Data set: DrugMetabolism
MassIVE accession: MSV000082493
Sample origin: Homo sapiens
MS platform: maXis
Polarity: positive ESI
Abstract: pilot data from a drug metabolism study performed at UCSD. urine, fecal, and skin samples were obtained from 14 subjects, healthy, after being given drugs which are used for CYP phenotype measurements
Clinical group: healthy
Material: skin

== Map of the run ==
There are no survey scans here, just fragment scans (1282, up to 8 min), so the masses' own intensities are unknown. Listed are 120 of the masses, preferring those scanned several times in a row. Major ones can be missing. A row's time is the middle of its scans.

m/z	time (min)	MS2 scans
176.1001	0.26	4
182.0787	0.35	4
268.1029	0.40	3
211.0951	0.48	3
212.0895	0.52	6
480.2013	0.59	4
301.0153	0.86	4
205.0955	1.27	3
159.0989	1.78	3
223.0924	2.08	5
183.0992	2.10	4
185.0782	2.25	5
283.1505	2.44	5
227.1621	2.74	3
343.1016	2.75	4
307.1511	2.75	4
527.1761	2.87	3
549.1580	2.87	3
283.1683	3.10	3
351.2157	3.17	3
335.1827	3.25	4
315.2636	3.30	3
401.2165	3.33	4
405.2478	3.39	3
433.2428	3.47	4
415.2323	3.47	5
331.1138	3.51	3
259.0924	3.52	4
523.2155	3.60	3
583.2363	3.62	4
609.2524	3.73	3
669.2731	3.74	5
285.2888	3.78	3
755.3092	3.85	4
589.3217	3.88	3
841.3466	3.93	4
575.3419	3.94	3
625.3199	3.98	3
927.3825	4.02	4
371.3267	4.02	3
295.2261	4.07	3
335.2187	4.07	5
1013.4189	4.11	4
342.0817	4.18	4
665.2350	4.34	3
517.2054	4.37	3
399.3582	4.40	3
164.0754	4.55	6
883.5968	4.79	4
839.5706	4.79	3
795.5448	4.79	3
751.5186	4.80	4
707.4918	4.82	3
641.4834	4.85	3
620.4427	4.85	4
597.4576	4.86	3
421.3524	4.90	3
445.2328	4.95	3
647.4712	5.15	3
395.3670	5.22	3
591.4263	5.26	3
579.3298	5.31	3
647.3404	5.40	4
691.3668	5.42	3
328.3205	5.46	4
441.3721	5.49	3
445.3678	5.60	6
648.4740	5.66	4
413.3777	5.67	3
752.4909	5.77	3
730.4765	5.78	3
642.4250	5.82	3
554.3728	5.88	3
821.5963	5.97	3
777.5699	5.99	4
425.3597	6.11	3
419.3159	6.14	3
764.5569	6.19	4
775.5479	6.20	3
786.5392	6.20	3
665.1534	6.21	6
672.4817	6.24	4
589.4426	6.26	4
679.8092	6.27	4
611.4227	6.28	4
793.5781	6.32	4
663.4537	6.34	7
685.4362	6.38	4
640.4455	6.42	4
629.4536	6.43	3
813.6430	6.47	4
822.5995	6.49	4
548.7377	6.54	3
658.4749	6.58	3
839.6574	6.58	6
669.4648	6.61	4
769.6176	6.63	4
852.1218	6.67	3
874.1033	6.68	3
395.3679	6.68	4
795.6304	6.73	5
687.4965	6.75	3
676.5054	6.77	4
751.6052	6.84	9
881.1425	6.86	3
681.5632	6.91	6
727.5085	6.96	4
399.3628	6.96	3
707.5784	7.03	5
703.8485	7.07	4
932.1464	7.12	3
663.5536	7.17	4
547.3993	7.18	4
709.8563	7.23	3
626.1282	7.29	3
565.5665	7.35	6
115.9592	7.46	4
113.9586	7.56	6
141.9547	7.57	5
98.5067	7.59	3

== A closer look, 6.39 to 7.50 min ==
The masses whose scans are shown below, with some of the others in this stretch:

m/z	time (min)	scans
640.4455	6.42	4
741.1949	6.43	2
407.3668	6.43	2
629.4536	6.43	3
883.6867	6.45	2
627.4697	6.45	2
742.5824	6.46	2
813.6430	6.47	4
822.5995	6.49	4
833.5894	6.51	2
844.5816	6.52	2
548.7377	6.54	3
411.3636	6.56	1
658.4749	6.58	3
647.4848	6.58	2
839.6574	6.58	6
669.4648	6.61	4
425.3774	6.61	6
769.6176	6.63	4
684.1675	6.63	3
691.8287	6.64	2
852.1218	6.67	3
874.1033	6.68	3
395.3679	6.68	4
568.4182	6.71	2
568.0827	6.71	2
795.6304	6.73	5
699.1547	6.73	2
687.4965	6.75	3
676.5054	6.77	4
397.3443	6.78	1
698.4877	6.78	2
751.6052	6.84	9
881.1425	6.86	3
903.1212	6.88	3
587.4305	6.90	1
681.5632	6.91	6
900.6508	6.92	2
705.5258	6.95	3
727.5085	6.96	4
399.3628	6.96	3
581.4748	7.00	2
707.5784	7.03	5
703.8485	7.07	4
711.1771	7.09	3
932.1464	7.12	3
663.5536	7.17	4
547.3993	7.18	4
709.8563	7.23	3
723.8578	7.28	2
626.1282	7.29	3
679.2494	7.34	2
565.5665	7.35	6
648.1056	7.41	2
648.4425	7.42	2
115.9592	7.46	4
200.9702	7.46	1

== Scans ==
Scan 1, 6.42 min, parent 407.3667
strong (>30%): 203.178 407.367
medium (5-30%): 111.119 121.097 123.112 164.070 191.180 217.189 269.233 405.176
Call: Ion formula C30H47+; adduct and structure open. This scan alone may not settle the call.

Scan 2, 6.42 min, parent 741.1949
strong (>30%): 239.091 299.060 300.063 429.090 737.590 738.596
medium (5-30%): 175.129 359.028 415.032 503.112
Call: Reads as siloxane background ion. This scan alone may not settle the call. (p = 0.93)

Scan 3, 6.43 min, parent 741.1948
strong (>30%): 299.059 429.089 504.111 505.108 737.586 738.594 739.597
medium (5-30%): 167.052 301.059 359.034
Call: Reads as siloxane background ion. This scan alone may not settle the call. (p = 0.93)

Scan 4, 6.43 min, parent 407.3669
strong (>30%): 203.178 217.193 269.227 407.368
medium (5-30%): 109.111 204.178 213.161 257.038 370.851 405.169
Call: Best ion formula, uncertain: C30H47+.

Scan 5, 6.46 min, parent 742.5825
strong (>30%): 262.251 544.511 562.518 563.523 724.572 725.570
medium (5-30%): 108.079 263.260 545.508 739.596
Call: C42H80NO9+; most likely C42H79NO9 as [M+H]+. No structure assigned. (p = 0.92). Likely class: Sphingolipids.
Peak formulas, by exact mass: 108.079 C7H10N+; 262.251 C18H32N+; 544.511 C36H66NO2+; 562.518 C36H68NO3+; 724.572 C42H78NO8+ (H2O lost)

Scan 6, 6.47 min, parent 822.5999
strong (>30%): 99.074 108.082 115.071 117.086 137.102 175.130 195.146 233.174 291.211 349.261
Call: Unknown.

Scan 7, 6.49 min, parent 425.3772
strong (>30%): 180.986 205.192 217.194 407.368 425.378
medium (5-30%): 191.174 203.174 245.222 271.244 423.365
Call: Ion formula C30H49O+; adduct and structure open.

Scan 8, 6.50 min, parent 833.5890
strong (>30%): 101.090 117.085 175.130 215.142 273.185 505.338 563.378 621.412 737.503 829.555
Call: Best ion formula, uncertain: C48H83NO8P+. The selected precursor is its M+1 isotope peak.

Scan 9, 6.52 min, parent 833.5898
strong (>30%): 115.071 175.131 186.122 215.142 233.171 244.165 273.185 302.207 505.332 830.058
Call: A weak lead: PC 40:7, C48H82NO8P, [M+H]+. The selected precursor is its M+1 isotope peak. (p = 0.61)

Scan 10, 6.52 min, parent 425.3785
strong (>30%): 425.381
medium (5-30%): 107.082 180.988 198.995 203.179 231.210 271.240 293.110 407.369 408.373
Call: Best ion formula, uncertain: C30H49O+.

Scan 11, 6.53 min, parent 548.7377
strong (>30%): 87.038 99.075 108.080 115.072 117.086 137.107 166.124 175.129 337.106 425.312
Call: No annotation.

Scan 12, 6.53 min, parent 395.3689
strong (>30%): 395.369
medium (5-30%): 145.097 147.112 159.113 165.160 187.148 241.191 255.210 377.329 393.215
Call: Best ion formula, uncertain: C29H47+. This scan alone may not settle the call.

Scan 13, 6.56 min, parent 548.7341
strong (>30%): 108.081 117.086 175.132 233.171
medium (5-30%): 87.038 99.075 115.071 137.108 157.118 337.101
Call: Small ions: 137.108 C8H13N2+, 108.081 C7H10N+.

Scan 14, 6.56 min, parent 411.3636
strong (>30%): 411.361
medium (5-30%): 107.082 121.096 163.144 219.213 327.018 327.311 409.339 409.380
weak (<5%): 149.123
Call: Best ion formula, uncertain: C29H47O+. This scan alone may not settle the call.

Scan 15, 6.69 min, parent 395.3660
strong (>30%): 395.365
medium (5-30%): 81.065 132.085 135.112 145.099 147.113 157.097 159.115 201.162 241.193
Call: Best ion formula, uncertain: C29H47+.

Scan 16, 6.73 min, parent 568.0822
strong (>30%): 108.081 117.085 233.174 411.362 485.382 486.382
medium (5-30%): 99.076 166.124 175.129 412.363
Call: Small ions: 108.081 C7H10N+.

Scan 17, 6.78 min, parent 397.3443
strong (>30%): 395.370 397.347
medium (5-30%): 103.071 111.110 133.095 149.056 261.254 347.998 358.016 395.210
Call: Best ion formula, uncertain: C28H45O+. This scan alone may not settle the call.

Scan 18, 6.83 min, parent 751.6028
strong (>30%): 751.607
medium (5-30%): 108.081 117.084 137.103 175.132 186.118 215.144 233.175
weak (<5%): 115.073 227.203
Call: Small ions: 108.081 C7H10N+.

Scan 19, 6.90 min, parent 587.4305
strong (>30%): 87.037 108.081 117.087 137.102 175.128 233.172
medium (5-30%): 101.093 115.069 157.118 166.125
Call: Small ions: 108.081 C7H10N+.

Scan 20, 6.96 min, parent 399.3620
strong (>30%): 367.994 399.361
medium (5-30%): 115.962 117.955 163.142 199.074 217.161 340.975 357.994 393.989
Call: Best ion formula, uncertain: C28H47O+. This scan alone may not settle the call.

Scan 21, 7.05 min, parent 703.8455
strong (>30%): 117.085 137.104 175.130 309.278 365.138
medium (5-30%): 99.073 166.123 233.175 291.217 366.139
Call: Small ions: 166.123 C10H16NO+.

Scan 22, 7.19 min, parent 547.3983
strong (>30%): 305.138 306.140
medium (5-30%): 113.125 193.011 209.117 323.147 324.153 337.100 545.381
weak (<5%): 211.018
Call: C33H55O6+; most likely C33H54O6 as [M+H]+. No structure assigned. (p = 0.92).
Peak formulas, by exact mass: 193.011 C9H5O5+; 209.117 C12H17O3+; 305.138 C17H21O5+; 323.147 C17H23O6+

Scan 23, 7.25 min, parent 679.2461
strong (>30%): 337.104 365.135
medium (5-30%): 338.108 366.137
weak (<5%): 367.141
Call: No confident match or formula.

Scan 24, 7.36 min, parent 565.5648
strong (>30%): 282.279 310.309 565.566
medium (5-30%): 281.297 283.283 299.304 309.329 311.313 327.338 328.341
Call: Likely N-[2-(hexadecanoylamino)ethyl]octadecanamide, CCCCCCCCCCCCCCCCCC(=O)NCCNC(=O)CCCCCCCCCCCCCCC or a close isomer (C36H72N2O2, [M+H]+). (p = 0.72).
Peak formulas, by exact mass: 282.279 C18H36NO+; 299.304 C18H39N2O+; 310.309 C20H40NO+; 327.338 C20H43N2O+; 565.566 precursor

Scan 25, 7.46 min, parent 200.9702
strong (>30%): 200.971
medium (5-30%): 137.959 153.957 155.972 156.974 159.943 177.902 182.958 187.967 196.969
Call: Reads as inorganic or metal-containing ion. This scan alone may not settle the call. (p = 0.73)

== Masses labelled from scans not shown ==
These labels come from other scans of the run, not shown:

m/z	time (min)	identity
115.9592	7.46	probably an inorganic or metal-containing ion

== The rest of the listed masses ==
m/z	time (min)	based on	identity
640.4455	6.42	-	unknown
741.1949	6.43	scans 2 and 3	probably a siloxane background ion
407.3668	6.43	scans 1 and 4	probably C30H47+
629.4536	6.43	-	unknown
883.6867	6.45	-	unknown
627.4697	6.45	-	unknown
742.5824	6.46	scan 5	probably C42H79NO9 [M+H]+
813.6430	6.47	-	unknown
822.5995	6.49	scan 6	unknown
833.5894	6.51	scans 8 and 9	perhaps an isotope peak of C48H83NO8P+
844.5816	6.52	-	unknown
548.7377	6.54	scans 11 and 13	unknown
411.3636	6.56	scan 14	tentatively C29H47O+
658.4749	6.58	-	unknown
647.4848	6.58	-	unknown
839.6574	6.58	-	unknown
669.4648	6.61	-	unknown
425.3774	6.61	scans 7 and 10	probably C30H49O+
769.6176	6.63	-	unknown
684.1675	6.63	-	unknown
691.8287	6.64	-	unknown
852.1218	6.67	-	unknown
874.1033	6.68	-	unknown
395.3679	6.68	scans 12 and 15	tentatively C29H47+
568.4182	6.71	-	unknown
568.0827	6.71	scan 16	unknown
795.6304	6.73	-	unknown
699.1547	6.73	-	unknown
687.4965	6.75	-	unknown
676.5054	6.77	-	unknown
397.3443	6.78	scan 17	tentatively C28H45O+
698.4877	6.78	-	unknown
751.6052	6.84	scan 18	unknown
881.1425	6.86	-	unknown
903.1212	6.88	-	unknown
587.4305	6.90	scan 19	unknown
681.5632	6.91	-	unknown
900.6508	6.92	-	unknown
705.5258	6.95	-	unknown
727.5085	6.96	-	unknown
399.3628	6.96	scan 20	tentatively C28H47O+
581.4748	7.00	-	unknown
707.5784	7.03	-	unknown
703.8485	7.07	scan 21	unknown
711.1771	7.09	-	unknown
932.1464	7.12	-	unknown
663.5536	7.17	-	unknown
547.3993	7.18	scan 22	probably C33H54O6 [M+H]+
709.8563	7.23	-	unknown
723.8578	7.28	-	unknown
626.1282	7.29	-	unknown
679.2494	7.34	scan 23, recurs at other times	unknown (perhaps background, or a peak's tail)
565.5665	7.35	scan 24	likely N-[2-(hexadecanoylamino)ethyl]octadecanamide or an isomer, C36H72N2O2 [M+H]+, usually a lab contaminant
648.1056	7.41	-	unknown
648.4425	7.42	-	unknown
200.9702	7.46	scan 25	probably an inorganic or metal-containing ion